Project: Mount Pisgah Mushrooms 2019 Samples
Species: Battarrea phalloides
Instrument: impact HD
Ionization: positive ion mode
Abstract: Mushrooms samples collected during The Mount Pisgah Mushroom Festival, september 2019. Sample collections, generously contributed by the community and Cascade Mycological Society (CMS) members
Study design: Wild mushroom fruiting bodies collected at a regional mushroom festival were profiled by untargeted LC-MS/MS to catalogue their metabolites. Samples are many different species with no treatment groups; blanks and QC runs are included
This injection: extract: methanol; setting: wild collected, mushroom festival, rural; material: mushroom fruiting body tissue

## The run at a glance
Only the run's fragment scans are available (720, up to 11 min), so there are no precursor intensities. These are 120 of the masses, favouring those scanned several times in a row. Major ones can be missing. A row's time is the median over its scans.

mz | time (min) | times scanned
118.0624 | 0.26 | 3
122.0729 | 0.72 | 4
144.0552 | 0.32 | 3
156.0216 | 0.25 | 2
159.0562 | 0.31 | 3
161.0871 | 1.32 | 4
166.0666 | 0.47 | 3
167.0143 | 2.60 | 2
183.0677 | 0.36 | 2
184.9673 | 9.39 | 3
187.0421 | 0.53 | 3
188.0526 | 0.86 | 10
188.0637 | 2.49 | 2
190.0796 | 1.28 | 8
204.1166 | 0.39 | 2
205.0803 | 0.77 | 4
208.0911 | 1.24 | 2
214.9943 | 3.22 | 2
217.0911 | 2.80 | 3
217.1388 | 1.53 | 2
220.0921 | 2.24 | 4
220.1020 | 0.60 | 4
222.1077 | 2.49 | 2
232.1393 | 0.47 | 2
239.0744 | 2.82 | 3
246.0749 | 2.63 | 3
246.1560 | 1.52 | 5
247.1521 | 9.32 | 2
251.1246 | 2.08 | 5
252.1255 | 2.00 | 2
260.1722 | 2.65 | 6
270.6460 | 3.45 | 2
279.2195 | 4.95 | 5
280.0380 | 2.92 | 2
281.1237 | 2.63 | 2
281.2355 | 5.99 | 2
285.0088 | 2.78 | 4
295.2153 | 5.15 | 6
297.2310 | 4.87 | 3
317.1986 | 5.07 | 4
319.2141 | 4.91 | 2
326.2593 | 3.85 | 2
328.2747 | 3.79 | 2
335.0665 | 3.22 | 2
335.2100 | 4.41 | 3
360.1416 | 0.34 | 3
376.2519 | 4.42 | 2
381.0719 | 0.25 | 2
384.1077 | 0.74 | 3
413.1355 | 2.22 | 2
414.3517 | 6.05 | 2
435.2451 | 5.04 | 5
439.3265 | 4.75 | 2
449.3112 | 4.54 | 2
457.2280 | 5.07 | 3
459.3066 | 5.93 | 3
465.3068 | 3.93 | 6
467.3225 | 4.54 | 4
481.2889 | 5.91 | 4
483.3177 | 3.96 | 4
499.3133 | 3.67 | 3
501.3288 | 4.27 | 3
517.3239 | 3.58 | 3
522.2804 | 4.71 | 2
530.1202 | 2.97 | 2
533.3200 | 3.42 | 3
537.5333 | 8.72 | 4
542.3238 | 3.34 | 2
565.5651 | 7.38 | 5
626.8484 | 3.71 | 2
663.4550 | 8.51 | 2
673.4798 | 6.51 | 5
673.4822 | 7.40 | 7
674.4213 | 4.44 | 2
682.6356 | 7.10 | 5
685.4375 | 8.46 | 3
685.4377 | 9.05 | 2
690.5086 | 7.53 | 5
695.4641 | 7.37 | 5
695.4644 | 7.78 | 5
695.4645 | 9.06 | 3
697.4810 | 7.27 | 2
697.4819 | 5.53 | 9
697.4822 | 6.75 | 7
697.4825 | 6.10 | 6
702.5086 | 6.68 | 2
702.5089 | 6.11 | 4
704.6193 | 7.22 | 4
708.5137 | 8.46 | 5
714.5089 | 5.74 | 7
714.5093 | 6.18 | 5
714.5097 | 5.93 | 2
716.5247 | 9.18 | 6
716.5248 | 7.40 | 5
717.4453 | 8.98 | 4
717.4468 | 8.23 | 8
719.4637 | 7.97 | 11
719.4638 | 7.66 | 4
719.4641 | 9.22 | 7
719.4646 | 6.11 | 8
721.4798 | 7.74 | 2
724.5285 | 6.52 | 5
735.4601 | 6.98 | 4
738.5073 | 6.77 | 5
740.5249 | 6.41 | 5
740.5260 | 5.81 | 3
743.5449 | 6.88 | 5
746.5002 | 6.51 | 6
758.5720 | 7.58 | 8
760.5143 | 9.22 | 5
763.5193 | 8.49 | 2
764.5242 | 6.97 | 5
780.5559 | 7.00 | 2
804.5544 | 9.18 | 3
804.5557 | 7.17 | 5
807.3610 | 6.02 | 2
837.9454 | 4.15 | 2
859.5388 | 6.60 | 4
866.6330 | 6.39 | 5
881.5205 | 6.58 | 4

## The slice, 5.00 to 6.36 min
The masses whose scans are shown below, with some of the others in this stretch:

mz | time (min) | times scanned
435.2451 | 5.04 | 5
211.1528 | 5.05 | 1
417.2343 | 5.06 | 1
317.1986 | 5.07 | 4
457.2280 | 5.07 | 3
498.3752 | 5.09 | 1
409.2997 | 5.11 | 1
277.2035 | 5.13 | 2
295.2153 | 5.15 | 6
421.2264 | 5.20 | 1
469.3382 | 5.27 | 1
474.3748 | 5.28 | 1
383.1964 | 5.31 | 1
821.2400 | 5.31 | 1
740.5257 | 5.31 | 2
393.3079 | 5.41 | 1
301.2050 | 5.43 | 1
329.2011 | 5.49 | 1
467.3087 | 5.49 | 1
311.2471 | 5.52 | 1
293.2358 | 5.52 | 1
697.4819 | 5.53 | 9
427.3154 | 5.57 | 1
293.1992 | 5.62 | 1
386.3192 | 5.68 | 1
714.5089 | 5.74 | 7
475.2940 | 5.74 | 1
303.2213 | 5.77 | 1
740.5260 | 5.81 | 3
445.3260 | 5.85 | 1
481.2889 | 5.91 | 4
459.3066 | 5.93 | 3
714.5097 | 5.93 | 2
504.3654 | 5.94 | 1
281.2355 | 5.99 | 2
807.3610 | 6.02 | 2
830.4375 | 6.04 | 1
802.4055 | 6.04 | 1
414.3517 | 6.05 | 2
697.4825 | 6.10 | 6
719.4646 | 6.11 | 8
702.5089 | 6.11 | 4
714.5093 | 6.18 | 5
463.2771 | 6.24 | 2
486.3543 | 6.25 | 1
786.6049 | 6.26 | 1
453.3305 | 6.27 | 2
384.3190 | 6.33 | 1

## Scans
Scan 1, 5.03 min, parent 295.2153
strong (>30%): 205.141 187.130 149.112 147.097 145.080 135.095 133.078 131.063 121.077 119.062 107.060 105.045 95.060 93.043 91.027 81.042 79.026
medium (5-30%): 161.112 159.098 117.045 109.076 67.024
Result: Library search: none. No confident formula. Small ions: 109.076 C6H9N2+, 107.060 C6H7N2+, 105.045 C6H5N2+, 95.060 C5H7N2+.

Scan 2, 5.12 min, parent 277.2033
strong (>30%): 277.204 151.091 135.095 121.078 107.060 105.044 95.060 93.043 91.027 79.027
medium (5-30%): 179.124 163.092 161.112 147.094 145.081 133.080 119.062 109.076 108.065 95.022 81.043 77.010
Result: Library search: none. No confident formula. Small ions: 109.076 C6H9N2+, 107.060 C6H7N2+, 105.044 C6H5N2+, 95.060 C5H7N2+.

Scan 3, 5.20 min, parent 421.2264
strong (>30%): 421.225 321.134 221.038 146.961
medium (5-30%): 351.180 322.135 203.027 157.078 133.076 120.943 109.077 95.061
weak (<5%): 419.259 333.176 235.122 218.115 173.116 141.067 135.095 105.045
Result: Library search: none. No confident formula. Small ions: 133.076 C8H9N2+, 109.077 C6H9N2+, 105.045 C6H5N2+.

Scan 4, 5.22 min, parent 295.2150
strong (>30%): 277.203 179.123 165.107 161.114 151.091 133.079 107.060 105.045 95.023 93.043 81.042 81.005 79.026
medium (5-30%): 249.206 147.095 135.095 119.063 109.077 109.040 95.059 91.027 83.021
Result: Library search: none. No confident formula. Losses from the precursor: H2O to 277.203. Small ions: 109.077 C6H9N2+, 109.040 C5H5N2O+, 107.060 C6H7N2+.

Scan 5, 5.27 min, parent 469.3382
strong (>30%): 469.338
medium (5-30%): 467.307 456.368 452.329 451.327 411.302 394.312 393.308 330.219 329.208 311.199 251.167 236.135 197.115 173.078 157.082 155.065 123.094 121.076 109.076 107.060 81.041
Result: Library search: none. No confident formula. Losses from the precursor: H2O to 451.327. Small ions: 121.076 C7H9N2+, 109.076 C6H9N2+, 107.060 C6H7N2+.

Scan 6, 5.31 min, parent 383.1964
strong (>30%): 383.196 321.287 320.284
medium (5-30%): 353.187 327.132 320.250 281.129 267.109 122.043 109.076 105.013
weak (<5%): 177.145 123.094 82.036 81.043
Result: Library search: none. No confident formula. Losses from the precursor: C4H8 to 327.132. Small ions: 109.076 C6H9N2+.

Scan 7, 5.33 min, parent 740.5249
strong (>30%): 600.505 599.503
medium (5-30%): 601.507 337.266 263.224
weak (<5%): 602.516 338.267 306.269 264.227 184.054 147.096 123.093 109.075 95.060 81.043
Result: Fragments are those of a phosphatidylethanolamine. Mass fits PE 36:4, C41H74NO8P, as [M+H]+. Sum composition; the individual chains are not resolved.
Peaks:
  m/z 263.224 C17H29NO+•
  m/z 599.503 C39H67O4+ loss of C2H8NO4P

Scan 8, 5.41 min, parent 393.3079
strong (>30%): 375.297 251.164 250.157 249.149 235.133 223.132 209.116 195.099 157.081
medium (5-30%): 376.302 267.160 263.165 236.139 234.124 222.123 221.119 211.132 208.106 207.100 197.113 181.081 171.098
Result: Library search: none. No confident formula. Losses from the precursor: H2O to 375.297.

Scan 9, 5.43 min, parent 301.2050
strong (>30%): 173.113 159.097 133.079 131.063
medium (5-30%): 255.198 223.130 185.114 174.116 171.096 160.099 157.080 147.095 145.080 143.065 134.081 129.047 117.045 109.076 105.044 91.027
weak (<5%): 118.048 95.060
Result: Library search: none. No confident formula. Small ions: 109.076 C6H9N2+.

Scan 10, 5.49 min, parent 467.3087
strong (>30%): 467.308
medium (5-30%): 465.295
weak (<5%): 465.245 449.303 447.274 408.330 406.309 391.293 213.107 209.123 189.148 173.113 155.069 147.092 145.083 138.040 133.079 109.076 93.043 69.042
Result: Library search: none. No confident formula. Small ions: 147.092 C9H11N2+, 109.076 C6H9N2+.

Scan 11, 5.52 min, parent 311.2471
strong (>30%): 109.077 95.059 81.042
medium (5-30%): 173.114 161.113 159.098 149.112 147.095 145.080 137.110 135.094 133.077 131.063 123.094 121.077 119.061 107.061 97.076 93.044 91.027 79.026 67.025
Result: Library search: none. No confident formula. Small ions: 109.077 C6H9N2+, 97.076 C5H9N2+, 93.044 C5H5N2+.

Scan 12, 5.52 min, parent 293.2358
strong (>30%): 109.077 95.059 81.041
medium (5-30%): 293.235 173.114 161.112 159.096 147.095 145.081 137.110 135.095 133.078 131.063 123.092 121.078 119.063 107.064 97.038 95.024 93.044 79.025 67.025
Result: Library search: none. No confident formula. Small ions: 123.092 C7H11N2+, 109.077 C6H9N2+, 95.024 C4H3N2O+, 93.044 C5H5N2+.

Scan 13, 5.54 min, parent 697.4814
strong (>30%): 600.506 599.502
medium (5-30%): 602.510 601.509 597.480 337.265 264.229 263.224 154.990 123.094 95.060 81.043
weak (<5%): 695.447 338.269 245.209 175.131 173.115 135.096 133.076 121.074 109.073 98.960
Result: C39H70O8P+; most likely C39H69O8P as [M+H]+. No structure assigned. Confidence 0.92. Class: Glycerophospholipids.
Peaks:
  m/z 154.990 C6H4O3P+
  m/z 599.502 C39H67O4+ loss of H3PO4

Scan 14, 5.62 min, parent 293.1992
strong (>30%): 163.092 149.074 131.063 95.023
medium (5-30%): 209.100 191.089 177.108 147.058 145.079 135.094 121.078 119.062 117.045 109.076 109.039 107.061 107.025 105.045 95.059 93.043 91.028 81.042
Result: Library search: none. No confident formula. Small ions: 117.045 C7H5N2+, 109.076 C6H9N2+, 107.061 C6H7N2+, 105.045 C6H5N2+.

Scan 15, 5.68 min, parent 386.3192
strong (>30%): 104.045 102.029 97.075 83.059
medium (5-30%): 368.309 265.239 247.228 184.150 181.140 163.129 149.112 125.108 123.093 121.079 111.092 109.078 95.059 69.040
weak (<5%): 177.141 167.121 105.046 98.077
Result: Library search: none. No confident formula. Losses from the precursor: H2O to 368.309. Small ions: 111.092 C6H11N2+, 97.075 C5H9N2+.

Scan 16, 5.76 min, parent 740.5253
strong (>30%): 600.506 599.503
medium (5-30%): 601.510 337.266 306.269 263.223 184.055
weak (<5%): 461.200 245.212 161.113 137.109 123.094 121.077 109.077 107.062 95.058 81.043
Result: PE 36:4, C41H74NO8P, [M+H]+; phosphatidylethanolamine by its class-specific fragments. Sum composition; the individual chains are not resolved.
Peaks:
  m/z 263.223 C14H31O4+
  m/z 599.503 C39H67O4+ loss of C2H8NO4P

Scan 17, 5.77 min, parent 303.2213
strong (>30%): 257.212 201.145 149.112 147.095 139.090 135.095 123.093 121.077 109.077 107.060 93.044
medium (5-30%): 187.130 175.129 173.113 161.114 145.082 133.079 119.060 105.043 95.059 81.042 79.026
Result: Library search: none. No confident formula. Small ions: 93.044 C5H5N2+.

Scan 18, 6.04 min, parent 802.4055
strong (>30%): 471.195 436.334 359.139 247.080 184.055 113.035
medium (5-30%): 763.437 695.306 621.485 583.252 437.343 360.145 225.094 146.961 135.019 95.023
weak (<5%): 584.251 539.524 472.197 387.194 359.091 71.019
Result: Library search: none. No confident formula. Small ions: 113.035 C4H5N2O2+, 95.023 C4H3N2O+.

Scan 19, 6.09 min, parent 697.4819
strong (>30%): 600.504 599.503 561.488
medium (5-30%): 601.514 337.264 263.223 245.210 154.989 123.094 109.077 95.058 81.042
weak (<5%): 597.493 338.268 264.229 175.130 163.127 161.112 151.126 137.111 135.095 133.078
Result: C39H70O8P+; most likely C39H69O8P as [M+H]+. No structure assigned. Confidence 0.92. Class: Glycerophospholipids.
Peaks:
  m/z 154.989 C6H4O3P+
  m/z 245.210 C14H29O3+
  m/z 561.488 C36H65O4+ loss of C3H5O4P
  m/z 599.503 C39H67O4+ loss of H3PO4

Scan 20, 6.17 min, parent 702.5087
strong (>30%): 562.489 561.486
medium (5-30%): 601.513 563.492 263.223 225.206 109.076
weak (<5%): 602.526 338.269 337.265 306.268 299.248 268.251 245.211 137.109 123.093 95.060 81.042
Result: [M+H]+ of PE 33:2, C38H72NO8P (rule-based lipid annotation). Only the total of carbons and double bonds is known.
Peaks:
  m/z 263.223 C14H31O4+
  m/z 561.486 C36H65O4+ loss of C2H8NO4P

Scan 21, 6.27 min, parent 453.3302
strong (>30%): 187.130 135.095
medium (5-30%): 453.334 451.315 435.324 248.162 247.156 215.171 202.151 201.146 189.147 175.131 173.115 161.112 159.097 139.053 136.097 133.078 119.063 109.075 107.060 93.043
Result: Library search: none. No confident formula. Small ions: 107.060 C6H7N2+.

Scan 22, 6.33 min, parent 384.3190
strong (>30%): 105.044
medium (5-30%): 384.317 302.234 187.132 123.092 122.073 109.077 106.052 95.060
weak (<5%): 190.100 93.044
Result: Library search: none. No confident formula. Small ions: 123.092 C7H11N2+, 109.077 C6H9N2+, 105.044 C6H5N2+, 95.060 C5H7N2+.

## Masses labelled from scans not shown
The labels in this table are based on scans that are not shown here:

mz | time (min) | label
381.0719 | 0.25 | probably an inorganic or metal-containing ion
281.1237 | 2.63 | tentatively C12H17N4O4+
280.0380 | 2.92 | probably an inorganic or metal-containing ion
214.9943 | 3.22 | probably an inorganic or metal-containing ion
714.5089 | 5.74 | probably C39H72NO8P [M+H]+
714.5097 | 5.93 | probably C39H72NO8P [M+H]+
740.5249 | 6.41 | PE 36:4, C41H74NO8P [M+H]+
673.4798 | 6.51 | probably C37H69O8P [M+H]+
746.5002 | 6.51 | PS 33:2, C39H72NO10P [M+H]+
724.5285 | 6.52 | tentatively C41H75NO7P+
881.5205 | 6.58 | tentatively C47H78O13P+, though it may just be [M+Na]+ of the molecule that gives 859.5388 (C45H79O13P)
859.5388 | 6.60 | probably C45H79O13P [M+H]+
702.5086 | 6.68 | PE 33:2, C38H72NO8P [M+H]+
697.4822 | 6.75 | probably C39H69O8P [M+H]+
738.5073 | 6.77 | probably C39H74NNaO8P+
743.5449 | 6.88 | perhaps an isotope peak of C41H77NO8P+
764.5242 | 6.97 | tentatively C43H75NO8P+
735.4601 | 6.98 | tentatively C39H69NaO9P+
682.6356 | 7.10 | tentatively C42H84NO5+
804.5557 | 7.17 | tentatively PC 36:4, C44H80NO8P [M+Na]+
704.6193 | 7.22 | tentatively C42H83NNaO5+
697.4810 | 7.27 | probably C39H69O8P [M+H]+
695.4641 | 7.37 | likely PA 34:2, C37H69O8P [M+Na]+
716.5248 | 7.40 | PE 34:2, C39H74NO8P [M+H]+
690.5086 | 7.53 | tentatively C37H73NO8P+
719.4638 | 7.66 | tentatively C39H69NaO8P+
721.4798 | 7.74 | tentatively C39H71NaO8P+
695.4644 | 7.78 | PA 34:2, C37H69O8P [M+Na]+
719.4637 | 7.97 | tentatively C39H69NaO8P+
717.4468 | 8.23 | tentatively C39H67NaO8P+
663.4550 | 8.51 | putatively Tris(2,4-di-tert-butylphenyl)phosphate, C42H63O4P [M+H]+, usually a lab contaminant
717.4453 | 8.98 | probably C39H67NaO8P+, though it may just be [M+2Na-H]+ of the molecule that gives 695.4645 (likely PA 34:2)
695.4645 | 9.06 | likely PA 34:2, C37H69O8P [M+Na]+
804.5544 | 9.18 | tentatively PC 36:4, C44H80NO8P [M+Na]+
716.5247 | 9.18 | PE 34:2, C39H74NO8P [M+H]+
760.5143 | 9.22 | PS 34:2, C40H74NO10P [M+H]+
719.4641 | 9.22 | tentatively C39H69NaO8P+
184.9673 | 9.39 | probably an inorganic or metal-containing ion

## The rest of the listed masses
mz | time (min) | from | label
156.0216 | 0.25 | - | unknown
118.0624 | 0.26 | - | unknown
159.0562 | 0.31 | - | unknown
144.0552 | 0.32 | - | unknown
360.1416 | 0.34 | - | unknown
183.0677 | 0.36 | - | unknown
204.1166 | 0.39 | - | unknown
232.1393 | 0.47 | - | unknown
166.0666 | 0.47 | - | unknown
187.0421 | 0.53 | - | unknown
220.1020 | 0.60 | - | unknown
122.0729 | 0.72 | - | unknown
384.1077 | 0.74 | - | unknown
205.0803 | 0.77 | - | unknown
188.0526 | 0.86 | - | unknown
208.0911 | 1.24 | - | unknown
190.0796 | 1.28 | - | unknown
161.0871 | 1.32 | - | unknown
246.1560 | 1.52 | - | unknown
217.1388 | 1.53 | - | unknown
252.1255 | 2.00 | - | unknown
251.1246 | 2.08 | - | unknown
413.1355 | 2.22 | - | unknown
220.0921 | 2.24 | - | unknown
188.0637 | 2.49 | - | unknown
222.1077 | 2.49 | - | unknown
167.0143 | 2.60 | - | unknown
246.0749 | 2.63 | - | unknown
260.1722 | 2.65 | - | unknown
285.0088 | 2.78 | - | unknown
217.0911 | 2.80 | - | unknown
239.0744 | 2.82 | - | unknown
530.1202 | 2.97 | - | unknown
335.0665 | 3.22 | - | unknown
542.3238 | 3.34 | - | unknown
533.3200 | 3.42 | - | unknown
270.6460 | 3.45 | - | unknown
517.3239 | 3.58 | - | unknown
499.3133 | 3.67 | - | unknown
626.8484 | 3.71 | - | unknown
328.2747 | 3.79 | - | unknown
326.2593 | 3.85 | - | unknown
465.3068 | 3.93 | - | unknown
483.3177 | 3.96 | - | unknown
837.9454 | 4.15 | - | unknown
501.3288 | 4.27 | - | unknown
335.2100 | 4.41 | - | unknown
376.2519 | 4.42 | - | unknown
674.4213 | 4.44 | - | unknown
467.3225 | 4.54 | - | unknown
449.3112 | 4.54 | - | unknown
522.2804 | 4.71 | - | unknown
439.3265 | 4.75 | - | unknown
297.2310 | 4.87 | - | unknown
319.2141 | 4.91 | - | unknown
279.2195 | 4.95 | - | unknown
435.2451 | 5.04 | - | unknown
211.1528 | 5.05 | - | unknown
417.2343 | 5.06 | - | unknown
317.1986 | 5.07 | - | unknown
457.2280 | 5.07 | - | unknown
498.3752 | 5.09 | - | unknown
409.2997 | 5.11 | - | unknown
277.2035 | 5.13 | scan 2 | unknown
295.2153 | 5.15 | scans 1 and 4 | unknown
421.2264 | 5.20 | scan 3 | unknown
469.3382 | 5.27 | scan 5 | unknown
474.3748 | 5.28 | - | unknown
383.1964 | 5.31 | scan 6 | unknown
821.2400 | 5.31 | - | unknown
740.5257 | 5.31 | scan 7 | PE 36:4, C41H74NO8P [M+H]+
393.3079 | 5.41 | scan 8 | unknown
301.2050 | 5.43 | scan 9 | unknown
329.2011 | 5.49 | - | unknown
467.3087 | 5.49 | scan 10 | unknown
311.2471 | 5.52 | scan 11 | unknown
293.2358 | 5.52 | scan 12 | unknown
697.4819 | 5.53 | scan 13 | probably C39H69O8P [M+H]+
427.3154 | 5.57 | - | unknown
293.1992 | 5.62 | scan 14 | unknown
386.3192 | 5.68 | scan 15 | unknown
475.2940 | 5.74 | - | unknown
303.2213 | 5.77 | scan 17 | unknown
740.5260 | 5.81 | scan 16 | PE 36:4, C41H74NO8P [M+H]+
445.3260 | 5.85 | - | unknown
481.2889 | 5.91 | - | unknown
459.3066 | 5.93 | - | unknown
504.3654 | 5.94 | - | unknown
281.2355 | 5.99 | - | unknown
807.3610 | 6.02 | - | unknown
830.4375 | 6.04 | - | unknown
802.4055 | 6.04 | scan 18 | unknown
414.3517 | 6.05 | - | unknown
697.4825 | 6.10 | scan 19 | probably C39H69O8P [M+H]+
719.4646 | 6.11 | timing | probably [M+Na]+ of the molecule that gives 697.4825 (C39H69O8P)
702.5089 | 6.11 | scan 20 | PE 33:2, C38H72NO8P [M+H]+
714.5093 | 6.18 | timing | probably [M+NH4]+ of the molecule that gives 697.4825 (C39H69O8P)
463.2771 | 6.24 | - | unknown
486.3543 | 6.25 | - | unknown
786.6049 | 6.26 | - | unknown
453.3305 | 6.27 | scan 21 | unknown
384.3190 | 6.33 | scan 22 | unknown
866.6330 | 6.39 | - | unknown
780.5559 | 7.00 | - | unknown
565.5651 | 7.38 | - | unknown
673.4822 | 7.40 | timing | probably [M+H]+ of the molecule that gives 695.4641 (likely PA 34:2)
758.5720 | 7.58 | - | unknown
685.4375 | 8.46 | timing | probably [M+Na]+ of the molecule that gives 663.4550 (putatively Tris(2,4-di-tert-butylphenyl)phosphate), usually a lab contaminant
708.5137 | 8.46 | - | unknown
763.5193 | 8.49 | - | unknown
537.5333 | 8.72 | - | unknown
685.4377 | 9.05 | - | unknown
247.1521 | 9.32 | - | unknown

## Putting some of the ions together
- At 6.10 min, 3 masses probably come from one molecule, C39H69O8P: 697.4825 [M+H]+, 719.4646 [M+Na]+ and 714.5093 [M+NH4]+.
- At 7.37 min, 2 masses probably come from one molecule, likely PA 34:2 (C37H69O8P): 695.4641 [M+Na]+ and 673.4822 [M+H]+.
- At 8.51 min, 2 masses probably come from one molecule, putatively Tris(2,4-di-tert-butylphenyl)phosphate (C42H63O4P), usually a lab contaminant: 663.4550 [M+H]+ and 685.4375 [M+Na]+.